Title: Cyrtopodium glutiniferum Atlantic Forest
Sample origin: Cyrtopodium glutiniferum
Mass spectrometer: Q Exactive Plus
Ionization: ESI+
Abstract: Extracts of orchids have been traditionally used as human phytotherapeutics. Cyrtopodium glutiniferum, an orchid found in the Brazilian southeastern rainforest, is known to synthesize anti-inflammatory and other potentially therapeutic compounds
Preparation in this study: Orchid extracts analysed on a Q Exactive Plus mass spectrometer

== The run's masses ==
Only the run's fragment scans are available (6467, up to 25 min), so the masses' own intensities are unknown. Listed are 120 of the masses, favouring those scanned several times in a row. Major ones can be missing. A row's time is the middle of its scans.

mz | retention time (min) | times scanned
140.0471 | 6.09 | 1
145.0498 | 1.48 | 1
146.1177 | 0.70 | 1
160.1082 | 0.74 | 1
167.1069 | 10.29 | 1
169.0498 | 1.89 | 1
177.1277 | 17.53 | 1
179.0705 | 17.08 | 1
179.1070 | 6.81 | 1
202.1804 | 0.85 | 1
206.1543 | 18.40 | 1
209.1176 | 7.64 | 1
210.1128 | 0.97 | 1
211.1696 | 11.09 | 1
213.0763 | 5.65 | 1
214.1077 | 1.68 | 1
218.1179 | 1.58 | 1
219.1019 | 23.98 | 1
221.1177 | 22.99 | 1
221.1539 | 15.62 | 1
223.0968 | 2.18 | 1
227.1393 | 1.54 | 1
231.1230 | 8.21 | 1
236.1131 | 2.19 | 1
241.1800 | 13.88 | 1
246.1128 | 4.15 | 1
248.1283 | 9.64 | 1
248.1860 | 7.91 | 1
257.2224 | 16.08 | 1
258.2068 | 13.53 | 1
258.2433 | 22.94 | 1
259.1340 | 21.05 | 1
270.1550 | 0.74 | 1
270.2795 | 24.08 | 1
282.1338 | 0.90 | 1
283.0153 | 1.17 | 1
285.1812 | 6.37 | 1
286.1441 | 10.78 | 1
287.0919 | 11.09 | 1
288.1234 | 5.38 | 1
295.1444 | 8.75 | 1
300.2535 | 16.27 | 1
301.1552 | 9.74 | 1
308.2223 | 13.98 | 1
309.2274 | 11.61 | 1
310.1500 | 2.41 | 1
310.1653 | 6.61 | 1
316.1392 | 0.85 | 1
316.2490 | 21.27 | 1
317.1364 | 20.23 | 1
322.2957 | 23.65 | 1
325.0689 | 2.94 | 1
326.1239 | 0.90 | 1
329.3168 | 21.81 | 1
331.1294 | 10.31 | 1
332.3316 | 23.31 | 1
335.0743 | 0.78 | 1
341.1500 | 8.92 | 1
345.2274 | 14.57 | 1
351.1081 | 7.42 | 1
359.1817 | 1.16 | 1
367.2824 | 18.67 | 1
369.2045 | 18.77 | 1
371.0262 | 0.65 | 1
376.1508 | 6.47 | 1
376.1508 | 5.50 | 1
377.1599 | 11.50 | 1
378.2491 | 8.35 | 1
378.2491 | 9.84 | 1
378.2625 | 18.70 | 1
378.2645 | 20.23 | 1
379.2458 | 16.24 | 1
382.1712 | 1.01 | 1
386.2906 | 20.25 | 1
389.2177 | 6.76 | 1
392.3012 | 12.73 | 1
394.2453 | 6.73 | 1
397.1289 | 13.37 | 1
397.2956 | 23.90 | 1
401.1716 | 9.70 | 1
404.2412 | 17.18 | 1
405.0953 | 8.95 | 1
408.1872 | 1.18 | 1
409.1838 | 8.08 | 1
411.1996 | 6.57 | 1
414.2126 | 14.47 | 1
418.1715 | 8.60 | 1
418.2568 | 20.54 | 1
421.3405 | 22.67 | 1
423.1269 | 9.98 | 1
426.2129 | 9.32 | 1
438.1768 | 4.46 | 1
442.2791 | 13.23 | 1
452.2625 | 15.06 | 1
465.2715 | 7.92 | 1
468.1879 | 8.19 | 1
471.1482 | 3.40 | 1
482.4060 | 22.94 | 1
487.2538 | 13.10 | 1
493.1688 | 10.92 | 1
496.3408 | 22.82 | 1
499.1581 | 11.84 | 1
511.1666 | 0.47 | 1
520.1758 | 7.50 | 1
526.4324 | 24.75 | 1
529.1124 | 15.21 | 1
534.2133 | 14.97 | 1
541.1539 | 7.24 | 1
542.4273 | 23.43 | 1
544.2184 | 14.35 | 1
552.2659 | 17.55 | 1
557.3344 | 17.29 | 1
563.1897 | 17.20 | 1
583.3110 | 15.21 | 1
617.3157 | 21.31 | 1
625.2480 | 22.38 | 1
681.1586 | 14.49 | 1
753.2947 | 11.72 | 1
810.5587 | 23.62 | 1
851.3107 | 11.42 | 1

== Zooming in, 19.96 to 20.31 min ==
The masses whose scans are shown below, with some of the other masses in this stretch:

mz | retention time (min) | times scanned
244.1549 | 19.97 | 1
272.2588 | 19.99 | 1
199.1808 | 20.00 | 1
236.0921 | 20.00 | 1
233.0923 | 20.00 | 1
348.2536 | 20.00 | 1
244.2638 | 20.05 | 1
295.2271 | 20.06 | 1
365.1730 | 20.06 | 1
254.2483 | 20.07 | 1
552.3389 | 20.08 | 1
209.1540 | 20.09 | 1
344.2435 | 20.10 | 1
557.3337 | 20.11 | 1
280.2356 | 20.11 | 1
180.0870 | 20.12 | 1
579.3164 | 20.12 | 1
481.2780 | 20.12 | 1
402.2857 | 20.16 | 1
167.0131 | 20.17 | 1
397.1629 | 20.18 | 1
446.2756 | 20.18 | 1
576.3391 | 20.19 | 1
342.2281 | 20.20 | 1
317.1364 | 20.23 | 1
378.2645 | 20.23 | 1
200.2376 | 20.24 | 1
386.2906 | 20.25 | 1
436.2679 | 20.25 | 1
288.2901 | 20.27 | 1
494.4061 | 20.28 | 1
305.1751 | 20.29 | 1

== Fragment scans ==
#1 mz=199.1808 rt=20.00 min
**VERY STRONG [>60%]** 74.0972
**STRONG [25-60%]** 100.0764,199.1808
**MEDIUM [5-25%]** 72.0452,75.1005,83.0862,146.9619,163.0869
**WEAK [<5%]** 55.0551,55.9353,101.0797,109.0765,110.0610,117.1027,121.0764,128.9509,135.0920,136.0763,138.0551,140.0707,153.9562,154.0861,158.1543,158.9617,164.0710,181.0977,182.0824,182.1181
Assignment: C11H23N2O+; most likely C11H22N2O as [M+H]+. No structure assigned.
Peaks:
- m/z 199.1808 C11H23N2O+ precursor
- m/z 109.0765 C6H9N2+
- m/z 100.0764 C5H10NO+ loss of C6H13N
- m/z 83.0862 C6H11+ loss of C5H12N2O
- m/z 74.0972 C4H12N+ loss of C7H11NO
- m/z 72.0452 C3H6NO+ loss of C8H17N
Candidates for C11H22N2O [M+H]+, with the chance of each:
- 17% 3-cyclohexyl-1,1-diethylurea, CCN(CC)C(=O)NC1CCCCC1
- 5% 3-(cyclopentylmethyl)-1,1-diethylurea, CCN(CC)C(=O)NCC1CCCC1
- 78% other

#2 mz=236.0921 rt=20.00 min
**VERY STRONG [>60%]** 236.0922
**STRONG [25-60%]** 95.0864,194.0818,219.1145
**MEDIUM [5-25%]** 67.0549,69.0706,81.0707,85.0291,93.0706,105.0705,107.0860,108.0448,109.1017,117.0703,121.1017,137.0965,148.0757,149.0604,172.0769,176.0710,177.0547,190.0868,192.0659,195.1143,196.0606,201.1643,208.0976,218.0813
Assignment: Composition C12H14NO4+; not identified further.
Peaks:
- m/z 236.0922 C12H14NO4+ precursor
- m/z 218.0813 C12H12NO3+ loss of H2O
- m/z 208.0976 C11H14NO3+ loss of CO
- m/z 196.0606 C9H10NO4+ loss of C3H4
- m/z 194.0818 C10H12NO3+ loss of C2H2O
- m/z 192.0659 C10H10NO3+ loss of C2H4O
- m/z 190.0868 C11H12NO2+ loss of CH2O2
- m/z 177.0547 C10H9O3+ loss of C2H5NO
- m/z 176.0710 C10H10NO2+ loss of C2H4O2
- m/z 172.0769 C11H10NO+ loss of CH2O2 + H2O
- m/z 149.0604 C9H9O2+ loss of C3H5NO2
- m/z 148.0757 C9H10NO+ loss of C3H4O3
- m/z 137.0965 C9H13O+ loss of C3HNO3
- m/z 121.1017 C9H13+ loss of C3HNO4
- m/z 117.0703 C9H9+ loss of C3H5NO4
- m/z 108.0448 C6H6NO+ loss of C6H8O3
- m/z 107.0860 C8H11+ loss of C4H3NO4
- m/z 105.0705 C8H9+ loss of C4H5NO4
- m/z 95.0864 C7H11+ loss of C5H3NO4
- m/z 93.0706 C7H9+ loss of C5H5NO4
- m/z 85.0291 C4H5O2+ loss of C8H9NO2
- m/z 81.0707 C6H9+ loss of C6H5NO4
- m/z 69.0706 C5H9+ loss of C7H5NO4
- m/z 67.0549 C5H7+ loss of C7H7NO4

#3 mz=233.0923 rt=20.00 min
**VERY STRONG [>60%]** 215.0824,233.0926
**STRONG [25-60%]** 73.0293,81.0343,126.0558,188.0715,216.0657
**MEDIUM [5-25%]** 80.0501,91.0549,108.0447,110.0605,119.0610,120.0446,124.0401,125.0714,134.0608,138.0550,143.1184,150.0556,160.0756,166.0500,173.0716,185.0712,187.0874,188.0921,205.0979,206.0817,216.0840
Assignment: Composition C12H13N2O3+; not identified further.
Peaks:
- m/z 233.0926 C12H13N2O3+ precursor
- m/z 216.0657 C12H10NO3+ loss of NH3
- m/z 215.0824 C12H11N2O2+ loss of H2O
- m/z 206.0817 C11H12NO3+ loss of HCN
- m/z 205.0979 C11H13N2O2+ loss of CO
- m/z 188.0715 C11H10NO2+ loss of CH3NO
- m/z 187.0874 C11H11N2O+ loss of CH2O2
- m/z 185.0712 C11H9N2O+ loss of CH4O2
- m/z 173.0716 C10H9N2O+ loss of C2H4O2
- m/z 166.0500 C8H8NO3+ loss of C4H5N
- m/z 160.0756 C10H10NO+ loss of C2H3NO2
- m/z 150.0556 C8H8NO2+ loss of C4H5NO
- m/z 138.0550 C7H8NO2+ loss of C5H5NO
- m/z 134.0608 C8H8NO+ loss of C4H5NO2
- m/z 126.0558 C6H8NO2+ loss of C6H5NO
- m/z 125.0714 C6H9N2O+ loss of C6H4O2
- m/z 124.0401 C6H6NO2+ loss of C6H7NO
- m/z 120.0446 C7H6NO+ loss of C5H7NO2
- m/z 119.0610 C7H7N2+ loss of C5H6O3
- m/z 110.0605 C6H8NO+ loss of C6H5NO2
- m/z 108.0447 C6H6NO+ loss of C6H7NO2
- m/z 91.0549 C7H7+ loss of C5H6N2O3
- m/z 81.0343 C5H5O+ loss of C7H8N2O2
- m/z 80.0501 C5H6N+ loss of C7H7NO3
- m/z 73.0293 C3H5O2+ loss of C9H8N2O

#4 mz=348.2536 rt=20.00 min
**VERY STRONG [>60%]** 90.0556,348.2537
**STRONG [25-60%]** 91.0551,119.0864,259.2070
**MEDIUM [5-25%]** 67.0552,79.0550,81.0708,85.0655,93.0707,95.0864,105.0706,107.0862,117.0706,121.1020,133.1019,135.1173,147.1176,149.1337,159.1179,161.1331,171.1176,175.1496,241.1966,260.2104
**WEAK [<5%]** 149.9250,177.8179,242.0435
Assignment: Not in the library, but it fragments like FA 18:2 amide of alanine offset by -4.0313 = -H4. Ion C21H34NO3+, neutral C21H33NO3. Suggests four fewer hydrogens (two more double bonds or rings). The scaffold is a hypothesis.
Peaks:
- m/z 348.2537 C21H34NO3+ precursor
- m/z 259.2070 C18H27O+ loss of C3H7NO2
- m/z 241.1966 C18H25+ loss of C3H9NO3
- m/z 175.1496 C13H19+ loss of C8H15NO3
- m/z 171.1176 C13H15+ loss of C8H19NO3
- m/z 161.1331 C12H17+ loss of C9H17NO3
- m/z 159.1179 C12H15+ loss of C9H19NO3
- m/z 149.1337 C11H17+ loss of C10H17NO3
- m/z 147.1176 C11H15+
- m/z 135.1173 C10H15+
- m/z 133.1019 C10H13+
- m/z 121.1020 C9H13+
- m/z 119.0864 C9H11+
- m/z 117.0706 C9H9+
- m/z 107.0862 C8H11+
- m/z 105.0706 C8H9+
- m/z 95.0864 C7H11+
- m/z 93.0707 C7H9+
- m/z 91.0551 C7H7+
- m/z 90.0556 C3H8NO2+
- m/z 85.0655 C5H9O+
- m/z 81.0708 C6H9+
- m/z 79.0550 C6H7+

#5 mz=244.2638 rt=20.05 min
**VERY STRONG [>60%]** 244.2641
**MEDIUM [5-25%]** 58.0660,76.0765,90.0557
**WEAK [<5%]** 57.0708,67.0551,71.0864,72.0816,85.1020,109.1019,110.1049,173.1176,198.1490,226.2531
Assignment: C15H34NO+; most likely C15H33NO as [M+H]+. No structure assigned.
Peaks:
- m/z 244.2641 C15H34NO+ precursor
- m/z 226.2531 C15H32N+ loss of H2O
- m/z 109.1019 C8H13+
- m/z 85.1020 C6H13+ loss of C9H21NO
- m/z 76.0765 C3H10NO+ loss of C12H24
- m/z 72.0816 C4H10N+ loss of C11H24O
- m/z 71.0864 C5H11+ loss of C10H23NO
- m/z 67.0551 C5H7+
- m/z 58.0660 C3H8N+ loss of C12H26O
- m/z 57.0708 C4H9+ loss of C11H25NO

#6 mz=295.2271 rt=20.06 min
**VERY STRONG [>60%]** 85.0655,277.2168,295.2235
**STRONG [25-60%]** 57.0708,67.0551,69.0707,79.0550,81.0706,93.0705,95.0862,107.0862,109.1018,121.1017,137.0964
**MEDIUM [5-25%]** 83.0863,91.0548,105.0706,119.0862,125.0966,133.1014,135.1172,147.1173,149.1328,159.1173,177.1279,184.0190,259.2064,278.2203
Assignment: C18H30O3, [M+H]+: FA 18:3;O or an isomer (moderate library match).
Peaks:
- m/z 277.2168 C18H29O2+ loss of H2O
- m/z 159.1173 C12H15+
- m/z 149.1328 C11H17+ loss of C7H14O3
- m/z 147.1173 C11H15+ loss of C7H16O3
- m/z 137.0964 C9H13O+ loss of C9H18O2
- m/z 135.1172 C10H15+ loss of C8H16O3
- m/z 133.1014 C10H13+ loss of C8H18O3
- m/z 125.0966 C8H13O+ loss of C10H18O2
- m/z 121.1017 C9H13+ loss of C9H18O3
- m/z 119.0862 C9H11+ loss of C9H20O3
- m/z 109.1018 C8H13+ loss of C10H18O3
- m/z 107.0862 C8H11+ loss of C10H20O3
- m/z 105.0706 C8H9+ loss of C10H22O3
- m/z 95.0862 C7H11+
- m/z 93.0705 C7H9+
- m/z 91.0548 C7H7+
- m/z 83.0863 C6H11+
- m/z 81.0706 C6H9+
- m/z 79.0550 C6H7+
- m/z 69.0707 C5H9+
- m/z 67.0551 C5H7+
- m/z 57.0708 C4H9+

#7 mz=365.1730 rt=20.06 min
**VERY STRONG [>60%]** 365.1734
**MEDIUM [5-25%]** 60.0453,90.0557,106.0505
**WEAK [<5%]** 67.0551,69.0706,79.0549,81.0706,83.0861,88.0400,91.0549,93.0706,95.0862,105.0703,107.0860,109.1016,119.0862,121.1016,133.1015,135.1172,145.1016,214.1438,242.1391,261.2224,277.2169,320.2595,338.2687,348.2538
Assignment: Composition C18H30KO5+; not identified further. This ion alone may not settle the call.

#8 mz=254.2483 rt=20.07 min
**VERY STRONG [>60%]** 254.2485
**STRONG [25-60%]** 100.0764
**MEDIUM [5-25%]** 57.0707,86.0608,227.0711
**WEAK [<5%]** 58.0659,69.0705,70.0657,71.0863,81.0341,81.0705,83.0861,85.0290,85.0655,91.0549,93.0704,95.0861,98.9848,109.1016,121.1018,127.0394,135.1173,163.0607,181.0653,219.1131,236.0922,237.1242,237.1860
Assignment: Composition C16H32NO+; not identified further.
Peaks:
- m/z 254.2485 C16H32NO+ precursor
- m/z 135.1173 C10H15+
- m/z 121.1018 C9H13+
- m/z 109.1016 C8H13+ loss of C8H19NO
- m/z 100.0764 C5H10NO+ loss of C11H22
- m/z 95.0861 C7H11+ loss of C9H21NO
- m/z 93.0704 C7H9+
- m/z 91.0549 C7H7+
- m/z 86.0608 C4H8NO+ loss of C12H24
- m/z 85.0655 C5H9O+ loss of C11H23N
- m/z 83.0861 C6H11+ loss of C10H21NO
- m/z 81.0705 C6H9+ loss of C10H23NO
- m/z 81.0341 C5H5O+
- m/z 71.0863 C5H11+ loss of C11H21NO
- m/z 70.0657 C4H8N+ loss of C12H24O
- m/z 69.0705 C5H9+ loss of C11H23NO
- m/z 58.0659 C3H8N+ loss of C13H24O
- m/z 57.0707 C4H9+ loss of C12H23NO

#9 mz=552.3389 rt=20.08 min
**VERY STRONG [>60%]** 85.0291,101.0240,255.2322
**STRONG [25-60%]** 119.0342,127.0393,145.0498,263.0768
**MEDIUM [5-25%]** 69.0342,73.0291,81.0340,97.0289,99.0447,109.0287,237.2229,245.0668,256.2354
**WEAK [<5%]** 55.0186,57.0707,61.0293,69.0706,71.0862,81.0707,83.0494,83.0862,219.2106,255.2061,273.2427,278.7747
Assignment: C26H50NO11+; most likely C26H46O11 as [M+NH4]+. No structure assigned.
Peaks:
- m/z 263.0768 C10H15O8+
- m/z 255.2322 C16H31O2+
- m/z 245.0668 C10H13O7+
- m/z 237.2229 C16H29O+
- m/z 145.0498 C6H9O4+
- m/z 127.0393 C6H7O3+
- m/z 119.0342 C4H7O4+
- m/z 109.0287 C6H5O2+
- m/z 101.0240 C4H5O3+
- m/z 99.0447 C5H7O2+
- m/z 97.0289 C5H5O2+
- m/z 85.0291 C4H5O2+
- m/z 83.0862 C6H11+
- m/z 81.0707 C6H9+
- m/z 81.0340 C5H5O+
- m/z 73.0291 C3H5O2+
- m/z 71.0862 C5H11+
- m/z 69.0342 C4H5O+

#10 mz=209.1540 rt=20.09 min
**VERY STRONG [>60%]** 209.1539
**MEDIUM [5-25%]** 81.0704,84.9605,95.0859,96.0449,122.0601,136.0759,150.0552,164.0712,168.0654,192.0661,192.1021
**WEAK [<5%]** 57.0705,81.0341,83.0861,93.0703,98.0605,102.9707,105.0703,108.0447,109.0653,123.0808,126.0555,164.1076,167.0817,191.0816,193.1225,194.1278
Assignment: Best ion formula, uncertain: C13H21O2+.

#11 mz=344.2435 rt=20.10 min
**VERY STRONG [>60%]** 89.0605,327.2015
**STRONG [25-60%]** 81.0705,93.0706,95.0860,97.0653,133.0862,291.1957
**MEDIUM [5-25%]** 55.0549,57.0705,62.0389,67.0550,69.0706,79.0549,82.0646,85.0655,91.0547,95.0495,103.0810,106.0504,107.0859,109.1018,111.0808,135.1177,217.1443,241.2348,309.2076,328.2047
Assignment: C18H34NO5+; most likely C18H30O5 as [M+NH4]+. No structure assigned.
Peaks:
- m/z 309.2076 C18H29O4+ loss of H2O + NH3
- m/z 217.1443 C11H21O4+ loss of C7H13NO
- m/z 135.1177 C10H15+
- m/z 111.0808 C7H11O+
- m/z 109.1018 C8H13+
- m/z 107.0859 C8H11+
- m/z 97.0653 C6H9O+
- m/z 95.0860 C7H11+
- m/z 95.0495 C6H7O+
- m/z 93.0706 C7H9+
- m/z 91.0547 C7H7+
- m/z 85.0655 C5H9O+
- m/z 81.0705 C6H9+
- m/z 79.0549 C6H7+
- m/z 69.0706 C5H9+
- m/z 67.0550 C5H7+
- m/z 57.0705 C4H9+
- m/z 55.0549 C4H7+

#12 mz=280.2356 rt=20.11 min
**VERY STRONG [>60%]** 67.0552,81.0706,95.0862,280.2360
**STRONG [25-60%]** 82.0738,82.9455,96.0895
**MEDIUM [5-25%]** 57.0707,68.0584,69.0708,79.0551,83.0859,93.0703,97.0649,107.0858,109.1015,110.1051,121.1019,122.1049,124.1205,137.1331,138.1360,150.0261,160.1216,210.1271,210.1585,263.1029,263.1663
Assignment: By mass alone: 83.0859 C6H11+. No formula scored well. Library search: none.

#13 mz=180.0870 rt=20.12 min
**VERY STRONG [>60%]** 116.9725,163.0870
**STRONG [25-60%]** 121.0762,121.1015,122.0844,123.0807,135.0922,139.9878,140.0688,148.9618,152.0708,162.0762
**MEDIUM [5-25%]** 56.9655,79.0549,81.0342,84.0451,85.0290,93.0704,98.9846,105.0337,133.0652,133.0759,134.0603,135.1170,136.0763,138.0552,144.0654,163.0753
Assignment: C6H14NO5+; most likely C6H13NO5 as [M+H]+. No structure assigned. Some main peaks are unassigned, so the spectrum may be mixed.

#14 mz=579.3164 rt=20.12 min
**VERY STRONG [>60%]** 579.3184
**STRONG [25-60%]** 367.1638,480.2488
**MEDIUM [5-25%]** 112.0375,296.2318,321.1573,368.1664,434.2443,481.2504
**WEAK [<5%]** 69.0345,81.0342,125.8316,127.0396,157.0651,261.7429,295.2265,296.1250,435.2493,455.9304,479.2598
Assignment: Best ion formula, uncertain: C30H44N4NaO6+.
Peaks:
- m/z 579.3184 C30H44N4NaO6+ precursor
- m/z 480.2488 C25H35N3NaO5+ loss of C5H9NO
- m/z 434.2443 C24H33N3NaO3+ loss of C6H11NO3
- m/z 321.1573 C15H21N4O4+
- m/z 296.2318 C14H31N3NaO2+
- m/z 295.2265 C16H32NaO3+
- m/z 127.0396 C6H7O3+
- m/z 112.0375 C3H7NNaO2+

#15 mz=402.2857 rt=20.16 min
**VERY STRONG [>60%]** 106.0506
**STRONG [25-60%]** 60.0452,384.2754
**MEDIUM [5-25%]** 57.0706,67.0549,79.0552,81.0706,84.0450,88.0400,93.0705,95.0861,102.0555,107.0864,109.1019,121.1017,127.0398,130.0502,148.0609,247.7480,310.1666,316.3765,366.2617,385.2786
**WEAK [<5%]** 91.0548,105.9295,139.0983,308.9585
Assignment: C21H40NO6+; most likely C21H39NO6 as [M+H]+. No structure assigned.
Peaks:
- m/z 384.2754 C21H38NO5+ loss of H2O
- m/z 148.0609 C5H10NO4+
- m/z 130.0502 C5H8NO3+
- m/z 127.0398 C6H7O3+
- m/z 121.1017 C9H13+
- m/z 109.1019 C8H13+
- m/z 107.0864 C8H11+
- m/z 106.0506 C3H8NO3+
- m/z 102.0555 C4H8NO2+
- m/z 95.0861 C7H11+
- m/z 93.0705 C7H9+
- m/z 91.0548 C7H7+
- m/z 88.0400 C3H6NO2+
- m/z 84.0450 C4H6NO+
- m/z 81.0706 C6H9+
- m/z 79.0552 C6H7+
- m/z 67.0549 C5H7+
- m/z 60.0452 C2H6NO+
- m/z 57.0706 C4H9+

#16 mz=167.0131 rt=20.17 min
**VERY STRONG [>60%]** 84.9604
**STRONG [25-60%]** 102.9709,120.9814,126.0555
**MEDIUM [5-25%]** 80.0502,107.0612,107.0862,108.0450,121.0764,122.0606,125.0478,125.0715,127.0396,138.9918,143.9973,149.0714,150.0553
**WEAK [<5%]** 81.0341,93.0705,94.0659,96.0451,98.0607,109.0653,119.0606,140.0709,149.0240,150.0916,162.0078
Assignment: Likely calcium adduct ion: CaC5H7N2O2+.

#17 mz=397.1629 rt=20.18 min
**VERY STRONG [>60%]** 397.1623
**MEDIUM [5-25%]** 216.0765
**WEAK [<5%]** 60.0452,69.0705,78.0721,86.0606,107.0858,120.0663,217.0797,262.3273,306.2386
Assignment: Likely C=CCc1cc(OC)c(OC(C)C(O)c2ccc(O)c(OC)c2)c(OC)c1 (C21H26O6, [M+Na]+).
Peaks:
- m/z 397.1623 C21H26NaO6+ precursor
- m/z 216.0765 C11H13NaO3+•
- m/z 107.0858 C8H11+
- m/z 69.0705 C5H9+
Candidates for C21H26O6 [M+Na]+, with the chance of each:
- 76% C=CCc1cc(OC)c(OC(C)C(O)c2ccc(O)c(OC)c2)c(OC)c1
- 24% other

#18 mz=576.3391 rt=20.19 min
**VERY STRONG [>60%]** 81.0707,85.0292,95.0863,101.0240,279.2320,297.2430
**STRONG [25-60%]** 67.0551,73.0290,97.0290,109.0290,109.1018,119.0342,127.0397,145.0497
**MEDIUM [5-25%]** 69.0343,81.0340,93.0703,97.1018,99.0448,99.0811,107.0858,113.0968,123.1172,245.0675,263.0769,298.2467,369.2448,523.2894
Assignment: C28H50NO11+; most likely C28H46O11 as [M+NH4]+. No structure assigned.
Peaks:
- m/z 297.2430 C18H33O3+
- m/z 263.0769 C10H15O8+
- m/z 245.0675 C10H13O7+
- m/z 145.0497 C6H9O4+
- m/z 127.0397 C6H7O3+
- m/z 123.1172 C9H15+
- m/z 119.0342 C4H7O4+
- m/z 113.0968 C7H13O+
- m/z 109.1018 C8H13+
- m/z 109.0290 C6H5O2+
- m/z 107.0858 C8H11+
- m/z 101.0240 C4H5O3+
- m/z 99.0811 C6H11O+
- m/z 99.0448 C5H7O2+
- m/z 97.1018 C7H13+
- m/z 97.0290 C5H5O2+
- m/z 95.0863 C7H11+
- m/z 93.0703 C7H9+
- m/z 85.0292 C4H5O2+
- m/z 81.0707 C6H9+
- m/z 81.0340 C5H5O+
- m/z 73.0290 C3H5O2+
- m/z 69.0343 C4H5O+
- m/z 67.0551 C5H7+

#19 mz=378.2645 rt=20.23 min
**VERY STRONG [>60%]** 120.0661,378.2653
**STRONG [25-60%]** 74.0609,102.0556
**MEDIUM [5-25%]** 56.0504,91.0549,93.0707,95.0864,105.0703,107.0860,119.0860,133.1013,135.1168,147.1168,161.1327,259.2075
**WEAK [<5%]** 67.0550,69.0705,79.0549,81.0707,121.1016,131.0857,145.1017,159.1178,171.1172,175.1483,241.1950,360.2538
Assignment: Composition C22H36NO4+; not identified further.
Peaks:
- m/z 378.2653 C22H36NO4+ precursor
- m/z 259.2075 C18H27O+ loss of C4H9NO3
- m/z 175.1483 C13H19+
- m/z 161.1327 C12H17+
- m/z 147.1168 C11H15+
- m/z 135.1168 C10H15+
- m/z 133.1013 C10H13+
- m/z 120.0661 C4H10NO3+
- m/z 119.0860 C9H11+
- m/z 107.0860 C8H11+
- m/z 105.0703 C8H9+
- m/z 102.0556 C4H8NO2+
- m/z 95.0864 C7H11+
- m/z 93.0707 C7H9+
- m/z 91.0549 C7H7+
- m/z 81.0707 C6H9+
- m/z 79.0549 C6H7+
- m/z 74.0609 C3H8NO+
- m/z 67.0550 C5H7+
- m/z 56.0504 C3H6N+

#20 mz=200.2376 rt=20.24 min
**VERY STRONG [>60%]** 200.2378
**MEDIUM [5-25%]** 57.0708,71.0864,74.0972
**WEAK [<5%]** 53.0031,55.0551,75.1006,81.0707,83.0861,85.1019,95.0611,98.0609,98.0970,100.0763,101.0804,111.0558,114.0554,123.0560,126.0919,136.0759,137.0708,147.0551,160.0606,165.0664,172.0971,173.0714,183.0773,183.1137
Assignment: Composition C13H30N+; not identified further.
Peaks:
- m/z 200.2378 C13H30N+ precursor
- m/z 85.1019 C6H13+ loss of C7H17N
- m/z 83.0861 C6H11+
- m/z 74.0972 C4H12N+ loss of C9H18
- m/z 71.0864 C5H11+ loss of C8H19N
- m/z 57.0708 C4H9+ loss of C9H21N
- m/z 55.0551 C4H7+

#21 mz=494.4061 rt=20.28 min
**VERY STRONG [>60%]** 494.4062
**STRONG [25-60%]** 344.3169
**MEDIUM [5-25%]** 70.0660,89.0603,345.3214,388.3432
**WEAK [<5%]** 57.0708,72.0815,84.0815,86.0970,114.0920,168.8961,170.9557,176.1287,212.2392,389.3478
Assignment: C26H56NO7+; most likely C26H55NO7 as [M+H]+. No structure assigned.
Peaks:
- m/z 494.4062 C26H56NO7+ precursor
- m/z 388.3432 C22H46NO4+ loss of C4H10O3
- m/z 344.3169 C20H42NO3+ loss of C6H14O4
- m/z 176.1287 C8H18NO3+
- m/z 114.0920 C6H12NO+
- m/z 86.0970 C5H12N+
- m/z 84.0815 C5H10N+
- m/z 72.0815 C4H10N+
- m/z 70.0660 C4H8N+
- m/z 57.0708 C4H9+
Candidates for C26H55NO7 [M+H]+, with the chance of each:
- 22% CCCCCCCCCCCCN(CCOCCOCCO)CCOCCOCCOCCO (in silico)
- 78% other

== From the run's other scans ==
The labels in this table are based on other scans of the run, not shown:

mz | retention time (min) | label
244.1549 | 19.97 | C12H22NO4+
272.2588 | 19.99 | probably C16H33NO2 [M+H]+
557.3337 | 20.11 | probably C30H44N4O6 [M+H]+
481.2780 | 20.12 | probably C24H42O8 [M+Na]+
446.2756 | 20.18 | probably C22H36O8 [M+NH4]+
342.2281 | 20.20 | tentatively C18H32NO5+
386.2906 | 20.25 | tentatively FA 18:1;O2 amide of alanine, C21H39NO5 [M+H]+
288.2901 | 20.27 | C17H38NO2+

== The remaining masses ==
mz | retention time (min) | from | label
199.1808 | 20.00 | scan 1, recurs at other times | probably C11H22N2O [M+H]+ (perhaps background, or a peak's tail)
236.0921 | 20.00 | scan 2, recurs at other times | C12H14NO4+ (perhaps background, or a peak's tail)
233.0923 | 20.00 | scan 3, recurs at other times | C12H13N2O3+ (perhaps background, or a peak's tail)
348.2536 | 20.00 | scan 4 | C21H34NO3+
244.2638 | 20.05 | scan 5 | probably C15H33NO [M+H]+
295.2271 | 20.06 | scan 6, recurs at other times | tentatively FA 18:3;O or an isomer, C18H30O3 [M+H]+ (perhaps background, or a peak's tail)
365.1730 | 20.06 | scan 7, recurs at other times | probably C18H30KO5+ (perhaps background, or a peak's tail)
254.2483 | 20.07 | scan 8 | C16H32NO+
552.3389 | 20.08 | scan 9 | probably C26H46O11 [M+NH4]+
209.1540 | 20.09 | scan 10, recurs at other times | tentatively C13H21O2+ (perhaps background, or a peak's tail)
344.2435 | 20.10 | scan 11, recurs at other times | probably C18H30O5 [M+NH4]+ (perhaps background, or a peak's tail)
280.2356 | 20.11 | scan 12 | not assigned
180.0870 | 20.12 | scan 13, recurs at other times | probably C6H13NO5 [M+H]+ (the spectrum may be mixed) (perhaps background, or a peak's tail)
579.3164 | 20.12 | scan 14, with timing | probably [M+Na]+ of the molecule that gives 557.3337 (C30H44N4O6)
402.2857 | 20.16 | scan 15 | probably C21H39NO6 [M+H]+
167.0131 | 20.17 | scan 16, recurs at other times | probably a calcium adduct ion (perhaps background, or a peak's tail)
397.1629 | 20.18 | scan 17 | likely C=CCc1cc(OC)c(OC(C)C(O)c2ccc(O)c(OC)c2)c(OC)c1, C21H26O6 [M+Na]+
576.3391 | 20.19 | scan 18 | probably C28H46O11 [M+NH4]+
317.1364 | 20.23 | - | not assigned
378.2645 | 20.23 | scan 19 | C22H36NO4+
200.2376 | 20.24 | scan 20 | C13H30N+
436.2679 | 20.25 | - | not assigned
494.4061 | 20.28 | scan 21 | probably C26H55NO7 [M+H]+
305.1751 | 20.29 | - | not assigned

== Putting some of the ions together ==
- At 20.11 min, 2 masses probably come from one molecule, C30H44N4O6: 557.3337 [M+H]+ and 579.3164 [M+Na]+.